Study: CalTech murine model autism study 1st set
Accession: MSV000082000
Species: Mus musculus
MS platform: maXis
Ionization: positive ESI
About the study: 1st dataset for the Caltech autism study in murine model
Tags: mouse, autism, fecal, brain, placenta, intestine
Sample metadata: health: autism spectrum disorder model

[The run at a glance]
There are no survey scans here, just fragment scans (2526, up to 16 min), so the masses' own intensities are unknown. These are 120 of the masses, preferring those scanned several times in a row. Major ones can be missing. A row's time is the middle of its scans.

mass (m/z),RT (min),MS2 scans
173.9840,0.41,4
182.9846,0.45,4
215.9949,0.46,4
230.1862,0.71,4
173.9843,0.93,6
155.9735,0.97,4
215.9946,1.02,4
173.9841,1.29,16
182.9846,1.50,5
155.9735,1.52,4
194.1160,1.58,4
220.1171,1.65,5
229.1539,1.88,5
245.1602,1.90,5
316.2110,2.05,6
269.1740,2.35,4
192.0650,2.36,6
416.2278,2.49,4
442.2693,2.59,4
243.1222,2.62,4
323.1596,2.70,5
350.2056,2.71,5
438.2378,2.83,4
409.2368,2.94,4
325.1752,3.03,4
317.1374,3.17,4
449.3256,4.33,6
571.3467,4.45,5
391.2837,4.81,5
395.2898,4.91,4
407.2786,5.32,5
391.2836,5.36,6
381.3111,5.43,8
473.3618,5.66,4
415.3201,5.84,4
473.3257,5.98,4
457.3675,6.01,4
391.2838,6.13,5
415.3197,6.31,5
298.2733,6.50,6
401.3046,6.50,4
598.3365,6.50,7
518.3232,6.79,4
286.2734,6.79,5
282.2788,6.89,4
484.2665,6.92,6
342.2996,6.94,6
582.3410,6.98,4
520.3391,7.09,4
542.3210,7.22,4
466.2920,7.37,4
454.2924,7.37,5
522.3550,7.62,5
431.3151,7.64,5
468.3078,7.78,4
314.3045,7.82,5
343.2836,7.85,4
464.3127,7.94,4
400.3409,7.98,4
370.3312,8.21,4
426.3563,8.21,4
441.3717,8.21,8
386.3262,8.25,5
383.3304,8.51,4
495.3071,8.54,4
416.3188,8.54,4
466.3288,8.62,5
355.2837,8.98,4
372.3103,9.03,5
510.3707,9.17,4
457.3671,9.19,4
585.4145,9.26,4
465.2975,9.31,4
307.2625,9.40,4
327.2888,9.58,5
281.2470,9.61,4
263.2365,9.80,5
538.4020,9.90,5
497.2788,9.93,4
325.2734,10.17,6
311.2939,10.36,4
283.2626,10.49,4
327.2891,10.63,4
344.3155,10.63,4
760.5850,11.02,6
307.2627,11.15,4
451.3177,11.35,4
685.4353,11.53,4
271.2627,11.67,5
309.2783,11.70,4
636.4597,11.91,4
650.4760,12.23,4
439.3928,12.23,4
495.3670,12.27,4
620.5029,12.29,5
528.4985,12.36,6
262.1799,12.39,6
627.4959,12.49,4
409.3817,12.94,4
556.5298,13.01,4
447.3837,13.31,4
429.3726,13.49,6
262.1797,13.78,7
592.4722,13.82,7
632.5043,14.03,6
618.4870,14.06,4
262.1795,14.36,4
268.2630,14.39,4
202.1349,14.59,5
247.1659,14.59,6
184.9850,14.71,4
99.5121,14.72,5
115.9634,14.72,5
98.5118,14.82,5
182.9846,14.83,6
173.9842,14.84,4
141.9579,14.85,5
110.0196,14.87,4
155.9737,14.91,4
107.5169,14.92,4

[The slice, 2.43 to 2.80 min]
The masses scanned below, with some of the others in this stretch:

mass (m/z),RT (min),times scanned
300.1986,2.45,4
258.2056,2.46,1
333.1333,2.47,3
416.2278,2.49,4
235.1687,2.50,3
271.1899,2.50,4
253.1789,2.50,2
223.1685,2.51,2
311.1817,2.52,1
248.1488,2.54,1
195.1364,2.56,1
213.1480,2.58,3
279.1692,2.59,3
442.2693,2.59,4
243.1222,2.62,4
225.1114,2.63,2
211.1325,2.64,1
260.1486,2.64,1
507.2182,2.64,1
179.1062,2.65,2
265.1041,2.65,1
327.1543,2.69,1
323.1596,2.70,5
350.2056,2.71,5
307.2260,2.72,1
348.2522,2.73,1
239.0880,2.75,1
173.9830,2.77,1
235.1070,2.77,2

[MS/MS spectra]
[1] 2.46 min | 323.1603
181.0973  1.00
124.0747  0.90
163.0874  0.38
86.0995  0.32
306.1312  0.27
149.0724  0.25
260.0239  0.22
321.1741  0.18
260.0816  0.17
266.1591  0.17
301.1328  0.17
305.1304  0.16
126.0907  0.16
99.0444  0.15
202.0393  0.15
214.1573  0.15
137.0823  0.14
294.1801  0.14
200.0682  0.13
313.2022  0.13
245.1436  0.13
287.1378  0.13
Ion formula probably C16H23N2O5+.

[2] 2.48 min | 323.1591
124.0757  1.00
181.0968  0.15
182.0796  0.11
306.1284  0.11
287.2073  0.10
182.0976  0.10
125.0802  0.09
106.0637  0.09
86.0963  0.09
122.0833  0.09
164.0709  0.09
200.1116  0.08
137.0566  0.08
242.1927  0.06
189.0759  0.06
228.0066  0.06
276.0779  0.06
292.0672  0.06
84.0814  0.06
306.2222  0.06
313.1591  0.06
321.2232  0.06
Ion formula probably C16H23N2O5+.
Fragment ions:
  84.0814: C5H10N+
  86.0963: C5H12N+
  124.0757: C7H10NO+
  164.0709: C9H10NO2+
  181.0968: C9H13N2O2+
  189.0759: C8H13O5+

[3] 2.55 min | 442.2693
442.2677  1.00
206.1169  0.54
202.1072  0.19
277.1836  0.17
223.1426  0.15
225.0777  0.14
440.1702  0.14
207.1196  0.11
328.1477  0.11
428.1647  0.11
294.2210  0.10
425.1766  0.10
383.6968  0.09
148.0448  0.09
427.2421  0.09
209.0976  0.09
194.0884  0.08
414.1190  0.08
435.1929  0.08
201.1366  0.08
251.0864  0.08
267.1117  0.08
Ion formula probably C25H36N3O4+.

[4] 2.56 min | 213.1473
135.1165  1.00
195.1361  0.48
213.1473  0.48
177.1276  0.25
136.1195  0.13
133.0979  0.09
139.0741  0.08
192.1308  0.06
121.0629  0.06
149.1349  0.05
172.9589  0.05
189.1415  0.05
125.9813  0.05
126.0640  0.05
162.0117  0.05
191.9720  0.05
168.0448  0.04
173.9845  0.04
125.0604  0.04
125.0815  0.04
Likely formula C12H20O3 ([M+H]+, ion C12H21O3+). This scan alone may not settle the call.
Chance of each structure for C12H20O3 [M+H]+:
  44% cucurbic acid, CCC=CCC1C(O)CCC1CC(=O)O
  4% CCC=CCC1CCC(O)C1CC(=O)O
  3% CCCCCC12OC(=O)CC1CCC2O
  49% other
Fragment ions:
  135.1165: C10H15+ (loss of C2H6O3)
  139.0741: C8H11O2+ (loss of C4H10O)
  177.1276: C12H17O+ (loss of 2 H2O)
  213.1473: C12H21O3+ precursor

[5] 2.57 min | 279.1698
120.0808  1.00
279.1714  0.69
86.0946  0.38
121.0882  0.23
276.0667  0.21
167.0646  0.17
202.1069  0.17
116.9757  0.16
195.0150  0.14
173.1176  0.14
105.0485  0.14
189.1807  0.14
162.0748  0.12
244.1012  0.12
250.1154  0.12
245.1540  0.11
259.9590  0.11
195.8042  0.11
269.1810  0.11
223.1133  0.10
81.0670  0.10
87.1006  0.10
Likely formula C15H22N2O3 ([M+H]+, ion C15H23N2O3+). Much of the strong signal is not assigned to this ion.

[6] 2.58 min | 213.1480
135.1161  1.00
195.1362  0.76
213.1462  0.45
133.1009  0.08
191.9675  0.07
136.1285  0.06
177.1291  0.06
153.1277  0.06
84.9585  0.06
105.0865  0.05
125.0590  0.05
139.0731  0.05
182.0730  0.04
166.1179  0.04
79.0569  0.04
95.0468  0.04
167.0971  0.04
Likely formula C12H20O3 ([M+H]+, ion C12H21O3+). This scan alone may not settle the call.
Chance of each structure for C12H20O3 [M+H]+:
  44% cucurbic acid, CCC=CCC1C(O)CCC1CC(=O)O
  4% CCC=CCC1CCC(O)C1CC(=O)O
  3% CCCCCC12OC(=O)CC1CCC2O
  49% other
Fragment ions:
  125.0590: C7H9O2+ (loss of C5H12O)
  133.1009: C10H13+
  135.1161: C10H15+ (loss of C2H6O3)
  153.1277: C10H17O+ (loss of C2H4O2)
  213.1462: C12H21O3+ precursor

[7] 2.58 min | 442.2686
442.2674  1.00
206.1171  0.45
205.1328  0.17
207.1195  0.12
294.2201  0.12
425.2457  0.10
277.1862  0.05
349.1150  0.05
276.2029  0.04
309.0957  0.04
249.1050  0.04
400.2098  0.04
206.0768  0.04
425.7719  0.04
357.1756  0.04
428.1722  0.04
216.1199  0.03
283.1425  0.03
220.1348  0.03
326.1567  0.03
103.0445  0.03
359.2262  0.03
Ion formula probably C25H36N3O4+.
Fragment ions:
  205.1328: C12H17N2O+
  206.1171: C12H16NO2+
  283.1425: C17H19N2O2+
  294.2201: C21H28N+
  442.2674: C25H36N3O4+ precursor

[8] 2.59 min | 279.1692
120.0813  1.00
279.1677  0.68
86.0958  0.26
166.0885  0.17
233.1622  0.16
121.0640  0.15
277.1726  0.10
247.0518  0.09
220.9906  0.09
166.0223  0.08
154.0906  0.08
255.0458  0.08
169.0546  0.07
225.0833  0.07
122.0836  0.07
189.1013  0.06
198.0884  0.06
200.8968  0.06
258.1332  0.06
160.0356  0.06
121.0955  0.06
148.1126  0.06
Tentative formulas, best first: C15H23N2O3+ 0.52. The first would be C15H22N2O3 as [M+H]+. If C15H23N2O3+: assigned ions: 189.1013 C11H13N2O+, 148.1126 C10H14N+, 121.0640 C8H9O+, 120.0813 C8H10N+, 86.0958 C5H12N+. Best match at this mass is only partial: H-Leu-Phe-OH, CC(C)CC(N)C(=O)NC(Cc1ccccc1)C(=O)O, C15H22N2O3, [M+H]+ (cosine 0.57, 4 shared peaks).

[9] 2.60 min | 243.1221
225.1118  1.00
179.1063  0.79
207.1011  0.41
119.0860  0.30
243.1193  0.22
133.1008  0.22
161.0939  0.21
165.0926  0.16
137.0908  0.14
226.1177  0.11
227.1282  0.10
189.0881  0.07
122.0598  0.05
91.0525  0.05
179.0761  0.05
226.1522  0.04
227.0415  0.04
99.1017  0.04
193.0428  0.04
Likely formula C12H18O5 ([M+H]+, ion C12H19O5+).
Chance of each structure for C12H18O5 [M+H]+:
  10% O=C(O)CCC12CCCCC1(O)OC(=O)CC2
  9% O=C(O)CCC1(CCC(=O)O)CCCCC1=O
  7% O=C(O)CCCCC1C(=O)CCC1CC(=O)O (in silico)
  5% CC1CCC(CC(=O)O)C(CCC(=O)O)C1=O
  4% 3-[3-(2-carboxyethyl)-2-oxocyclohexyl]propanoic acid, O=C(O)CCC1CCCC(CCC(=O)O)C1=O
  65% other
Fragment ions:
  119.0860: C9H11+
  133.1008: C10H13+
  179.1063: C11H15O2+ (loss of CH2O2 + H2O)
  207.1011: C12H15O3+ (loss of 2 H2O)
  225.1118: C12H17O4+ (loss of H2O)
  243.1193: C12H19O5+ precursor

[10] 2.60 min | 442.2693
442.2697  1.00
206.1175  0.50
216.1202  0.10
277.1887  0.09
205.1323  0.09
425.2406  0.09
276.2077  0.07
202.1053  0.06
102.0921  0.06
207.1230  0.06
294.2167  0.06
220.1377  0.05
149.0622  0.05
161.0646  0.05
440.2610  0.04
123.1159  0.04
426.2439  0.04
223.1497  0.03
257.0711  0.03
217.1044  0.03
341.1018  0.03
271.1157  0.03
Ion formula probably C25H36N3O4+.
Fragment ions:
  123.1159: C9H15+
  205.1323: C12H17N2O+
  206.1175: C12H16NO2+
  294.2167: C16H28N3O2+
  425.2406: C25H33N2O4+ (loss of NH3)
  442.2697: C25H36N3O4+ precursor

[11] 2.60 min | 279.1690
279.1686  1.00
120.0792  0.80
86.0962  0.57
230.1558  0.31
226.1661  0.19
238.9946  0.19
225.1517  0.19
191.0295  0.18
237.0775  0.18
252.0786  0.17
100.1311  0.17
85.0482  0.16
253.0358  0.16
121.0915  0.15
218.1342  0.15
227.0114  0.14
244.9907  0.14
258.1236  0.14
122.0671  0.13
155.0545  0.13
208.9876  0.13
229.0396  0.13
The ion is C15H23N2O3+. This scan alone may not settle the call.

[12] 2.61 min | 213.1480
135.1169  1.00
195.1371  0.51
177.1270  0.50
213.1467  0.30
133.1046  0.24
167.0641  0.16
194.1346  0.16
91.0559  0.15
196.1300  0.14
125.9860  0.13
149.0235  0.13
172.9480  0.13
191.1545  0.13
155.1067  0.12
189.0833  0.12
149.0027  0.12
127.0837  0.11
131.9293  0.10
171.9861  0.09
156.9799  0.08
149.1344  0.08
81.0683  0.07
The ion is C12H21O3+.
Fragment ions:
  135.1169: C10H15+ (loss of C2H6O3)
  155.1067: C9H15O2+ (loss of C3H6O)
  177.1270: C12H17O+ (loss of 2 H2O)
  195.1371: C12H19O2+ (loss of H2O)
  213.1467: C12H21O3+ precursor

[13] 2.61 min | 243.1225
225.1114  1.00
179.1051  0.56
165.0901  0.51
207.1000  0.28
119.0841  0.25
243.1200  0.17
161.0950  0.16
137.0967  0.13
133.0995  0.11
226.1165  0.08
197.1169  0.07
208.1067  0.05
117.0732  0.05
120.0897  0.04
The ion is C12H19O5+. This ion alone may not settle the call.
Fragment ions:
  137.0967: C9H13O+
  161.0950: C11H13O+
  165.0901: C10H13O2+ (loss of C2H6O3)
  197.1169: C11H17O3+ (loss of CH2O2)
  207.1000: C12H15O3+ (loss of 2 H2O)
  225.1114: C12H17O4+ (loss of H2O)
  243.1200: C12H19O5+ precursor

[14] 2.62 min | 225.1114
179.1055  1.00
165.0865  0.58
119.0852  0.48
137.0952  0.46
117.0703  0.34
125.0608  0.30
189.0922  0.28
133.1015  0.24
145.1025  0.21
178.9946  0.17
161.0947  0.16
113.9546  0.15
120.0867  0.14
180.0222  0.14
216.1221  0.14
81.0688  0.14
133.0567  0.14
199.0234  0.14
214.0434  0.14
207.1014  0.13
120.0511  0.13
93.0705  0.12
Elutes with scan 9, and the two masses fit one molecule, C12H18O5, as [M+H]+ there and [M+H-H2O]+ here. So this ion is probably C12H17O4+.
Fragment ions:
  81.0688: C6H9+
  93.0705: C7H9+
  117.0703: C9H9+
  119.0852: C9H11+
  133.1015: C10H13+ (loss of C2H4O4)
  137.0952: C9H13O+ (loss of C3H4O3)
  161.0947: C11H13O+ (loss of CH2O2 + H2O)
  179.1055: C11H15O2+ (loss of CH2O2)
  207.1014: C12H15O3+ (loss of H2O)

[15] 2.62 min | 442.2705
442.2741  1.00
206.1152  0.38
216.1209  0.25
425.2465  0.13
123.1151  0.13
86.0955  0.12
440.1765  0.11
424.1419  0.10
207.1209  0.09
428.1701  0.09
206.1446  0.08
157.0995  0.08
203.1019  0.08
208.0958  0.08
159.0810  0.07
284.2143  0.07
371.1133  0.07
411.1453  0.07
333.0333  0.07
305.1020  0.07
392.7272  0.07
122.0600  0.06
Low-mass fragments fit 122.0600 C7H8NO+, 86.0955 C5H12N+. Often a marker: 86.0955 (leucine or isoleucine immonium); isomers are possible. Formula: undetermined. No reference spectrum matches.

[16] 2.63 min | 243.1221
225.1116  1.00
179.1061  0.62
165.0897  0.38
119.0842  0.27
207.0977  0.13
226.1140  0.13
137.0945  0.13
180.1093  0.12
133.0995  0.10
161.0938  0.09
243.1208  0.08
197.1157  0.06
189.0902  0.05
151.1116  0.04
The ion is C12H19O5+. This ion alone may not settle the call.
Fragment ions:
  151.1116: C10H15O+ (loss of C2H4O4)
  165.0897: C10H13O2+ (loss of C2H6O3)
  179.1061: C11H15O2+ (loss of CH2O2 + H2O)
  189.0902: C12H13O2+ (loss of 3 H2O)
  197.1157: C11H17O3+ (loss of CH2O2)
  225.1116: C12H17O4+ (loss of H2O)
  243.1208: C12H19O5+ precursor

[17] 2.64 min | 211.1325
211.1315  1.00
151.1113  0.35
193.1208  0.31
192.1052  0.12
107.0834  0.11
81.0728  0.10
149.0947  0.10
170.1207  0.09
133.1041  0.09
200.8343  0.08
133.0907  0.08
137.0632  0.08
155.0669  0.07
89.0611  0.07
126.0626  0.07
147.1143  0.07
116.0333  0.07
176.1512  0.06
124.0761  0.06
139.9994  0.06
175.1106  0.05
Likely formula C12H18O3 ([M+H]+, ion C12H19O3+).

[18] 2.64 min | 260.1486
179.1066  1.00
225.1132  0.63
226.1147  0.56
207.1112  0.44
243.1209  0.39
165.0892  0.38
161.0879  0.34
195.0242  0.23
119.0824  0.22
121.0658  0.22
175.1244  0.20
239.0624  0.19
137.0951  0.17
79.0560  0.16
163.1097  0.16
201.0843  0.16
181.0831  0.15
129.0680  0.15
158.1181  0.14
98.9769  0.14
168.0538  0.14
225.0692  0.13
Elutes with scan 9, and the two masses fit one molecule, C12H18O5, as [M+H]+ there and [M+NH4]+ here. The ion is then C12H22NO5+.

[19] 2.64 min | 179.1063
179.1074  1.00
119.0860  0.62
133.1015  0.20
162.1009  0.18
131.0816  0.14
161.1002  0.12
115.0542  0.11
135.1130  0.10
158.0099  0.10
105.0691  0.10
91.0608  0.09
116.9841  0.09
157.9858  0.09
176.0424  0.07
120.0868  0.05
Likely formula C11H14O2 ([M+H]+, ion C11H15O2+).
Fragment ions:
  105.0691: C8H9+ (loss of C3H6O2)
  115.0542: C9H7+
  119.0860: C9H11+ (loss of C2H4O2)
  133.1015: C10H13+ (loss of CH2O2)
  179.1074: C11H15O2+ precursor

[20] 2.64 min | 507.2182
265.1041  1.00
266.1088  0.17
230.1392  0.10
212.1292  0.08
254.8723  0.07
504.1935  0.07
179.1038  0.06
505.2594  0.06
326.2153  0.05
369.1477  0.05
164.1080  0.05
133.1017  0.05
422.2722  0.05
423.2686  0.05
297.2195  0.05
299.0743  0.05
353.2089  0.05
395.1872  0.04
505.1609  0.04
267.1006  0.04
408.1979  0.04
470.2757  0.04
Appears at about the same time as scan 9, and the two masses fit one molecule, C12H18O5, as [M+H]+ there and [2M+Na]+ here. That would make the ion C24H36NaO10+.
Fragment ions:
  133.1017: C10H13+
  179.1038: C9H16NaO2+
  265.1041: C12H18NaO5+
  267.1006: C17H15O3+

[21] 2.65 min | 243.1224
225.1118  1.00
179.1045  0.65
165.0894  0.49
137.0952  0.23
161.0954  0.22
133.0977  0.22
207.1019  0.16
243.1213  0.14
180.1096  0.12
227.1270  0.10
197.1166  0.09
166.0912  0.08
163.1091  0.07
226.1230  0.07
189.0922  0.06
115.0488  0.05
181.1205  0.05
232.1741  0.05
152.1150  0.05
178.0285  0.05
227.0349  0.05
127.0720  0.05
The ion is C12H19O5+. This ion alone may not settle the call.
Fragment ions:
  137.0952: C9H13O+
  161.0954: C11H13O+
  197.1166: C11H17O3+ (loss of CH2O2)
  207.1019: C12H15O3+ (loss of 2 H2O)
  225.1118: C12H17O4+ (loss of H2O)
  243.1213: C12H19O5+ precursor

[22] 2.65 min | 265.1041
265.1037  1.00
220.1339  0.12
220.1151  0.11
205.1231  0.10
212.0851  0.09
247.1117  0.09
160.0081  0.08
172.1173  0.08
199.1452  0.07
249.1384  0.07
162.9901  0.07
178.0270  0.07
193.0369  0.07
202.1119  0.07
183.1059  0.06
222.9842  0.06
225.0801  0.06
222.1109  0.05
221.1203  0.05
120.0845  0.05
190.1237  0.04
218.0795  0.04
Elutes with scan 9, and the two masses fit one molecule, C12H18O5, as [M+H]+ there and [M+Na]+ here. So this ion is probably C12H18NaO5+.

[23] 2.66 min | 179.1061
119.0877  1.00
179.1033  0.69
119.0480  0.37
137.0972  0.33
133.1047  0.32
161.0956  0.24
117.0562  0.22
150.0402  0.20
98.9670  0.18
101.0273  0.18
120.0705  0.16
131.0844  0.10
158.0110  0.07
The ion is C11H15O2+.

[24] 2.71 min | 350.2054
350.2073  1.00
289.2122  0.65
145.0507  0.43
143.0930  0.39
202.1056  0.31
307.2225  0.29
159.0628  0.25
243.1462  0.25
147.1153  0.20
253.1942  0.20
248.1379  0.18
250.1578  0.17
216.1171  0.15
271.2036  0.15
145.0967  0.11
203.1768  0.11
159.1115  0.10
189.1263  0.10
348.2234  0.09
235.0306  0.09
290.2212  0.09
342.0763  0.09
Ion formula probably C18H28N3O4+. This scan alone may not settle the call.

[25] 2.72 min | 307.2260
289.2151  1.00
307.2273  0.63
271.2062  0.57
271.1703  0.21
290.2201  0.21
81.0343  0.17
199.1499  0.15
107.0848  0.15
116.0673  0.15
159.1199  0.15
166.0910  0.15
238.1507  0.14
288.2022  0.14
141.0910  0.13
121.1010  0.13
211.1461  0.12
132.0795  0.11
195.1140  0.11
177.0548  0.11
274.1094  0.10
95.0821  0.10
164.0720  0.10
The ion is C19H31O3+.
Chance of each structure for C19H30O3 [M+H]+:
  35% Oxandrolone, CC12COC(=O)CC1CCC1C2CCC2(C)C1CCC2(C)O
  8% 16-alpha-hydroxyandrosterone, CC12CCC3C(CCC4CC(O)CCC43C)C1CC(O)C2=O
  8% 3,17-Dihydroxyandrostan-11-one #, CC12CC(=O)C3C(CCC4CC(O)CCC43C)C1CCC2O
  49% other
Fragment ions:
  107.0848: C8H11+
  121.1010: C9H13+
  141.0910: C8H13O2+
  271.2062: C19H27O+ (loss of 2 H2O)
  289.2151: C19H29O2+ (loss of H2O)
  307.2273: C19H31O3+ precursor

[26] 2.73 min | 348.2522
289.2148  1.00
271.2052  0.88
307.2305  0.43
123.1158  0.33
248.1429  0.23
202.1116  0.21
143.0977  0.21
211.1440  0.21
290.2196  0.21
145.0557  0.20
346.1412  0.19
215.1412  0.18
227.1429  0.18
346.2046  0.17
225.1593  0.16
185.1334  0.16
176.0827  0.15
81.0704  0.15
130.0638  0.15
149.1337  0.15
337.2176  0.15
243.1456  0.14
The ion is C21H34NO3+.

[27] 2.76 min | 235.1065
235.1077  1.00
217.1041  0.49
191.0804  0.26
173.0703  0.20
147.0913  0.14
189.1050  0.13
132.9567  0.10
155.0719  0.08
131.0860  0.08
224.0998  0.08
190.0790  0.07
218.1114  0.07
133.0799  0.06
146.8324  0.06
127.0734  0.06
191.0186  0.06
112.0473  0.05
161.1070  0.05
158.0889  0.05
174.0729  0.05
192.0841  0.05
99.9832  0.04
Ion formula probably C12H15N2O3+. This scan alone may not settle the call.

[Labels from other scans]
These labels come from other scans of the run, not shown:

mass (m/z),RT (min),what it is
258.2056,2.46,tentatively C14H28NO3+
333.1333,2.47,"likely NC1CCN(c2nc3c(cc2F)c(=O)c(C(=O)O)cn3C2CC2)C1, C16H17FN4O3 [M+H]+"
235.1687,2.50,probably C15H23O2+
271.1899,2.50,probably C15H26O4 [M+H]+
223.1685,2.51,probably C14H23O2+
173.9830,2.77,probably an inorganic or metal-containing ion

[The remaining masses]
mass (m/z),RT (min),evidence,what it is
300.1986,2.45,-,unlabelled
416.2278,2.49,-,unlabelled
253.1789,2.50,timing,probably [M+H-H2O]+ of the molecule that gives 271.1899 (C15H26O4)
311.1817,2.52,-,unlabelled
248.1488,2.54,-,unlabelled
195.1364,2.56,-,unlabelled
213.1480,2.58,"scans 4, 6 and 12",probably C12H20O3 [M+H]+
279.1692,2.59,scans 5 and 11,probably C15H22N2O3 [M+H]+ (the spectrum may be mixed)
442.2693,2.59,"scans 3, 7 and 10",tentatively C25H36N3O4+
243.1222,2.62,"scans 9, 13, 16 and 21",probably C12H18O5 [M+H]+
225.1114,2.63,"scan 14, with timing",probably [M+H-H2O]+ of the molecule that gives 243.1222 (C12H18O5)
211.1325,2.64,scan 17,probably C12H18O3 [M+H]+
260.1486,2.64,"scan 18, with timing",probably [M+NH4]+ of the molecule that gives 243.1222 (C12H18O5)
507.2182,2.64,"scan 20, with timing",probably [2M+Na]+ of the molecule that gives 243.1222 (C12H18O5)
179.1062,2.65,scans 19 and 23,probably C11H14O2 [M+H]+
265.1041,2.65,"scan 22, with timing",probably [M+Na]+ of the molecule that gives 243.1222 (C12H18O5)
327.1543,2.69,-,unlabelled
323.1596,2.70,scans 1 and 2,tentatively C16H23N2O5+
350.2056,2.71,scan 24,tentatively C18H28N3O4+
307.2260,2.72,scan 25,C19H31O3+
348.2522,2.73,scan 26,probably C21H34NO3+
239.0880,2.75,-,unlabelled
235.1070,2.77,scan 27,tentatively C12H15N2O3+

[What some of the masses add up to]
- At 2.50 min, 2 masses probably come from one molecule, C15H26O4: 271.1899 [M+H]+ and 253.1789 [M+H-H2O]+.
- At 2.62 min, 5 masses probably come from one molecule, C12H18O5: 243.1222 [M+H]+, 265.1041 [M+Na]+, 260.1486 [M+NH4]+, 225.1114 [M+H-H2O]+ and 507.2182 [2M+Na]+.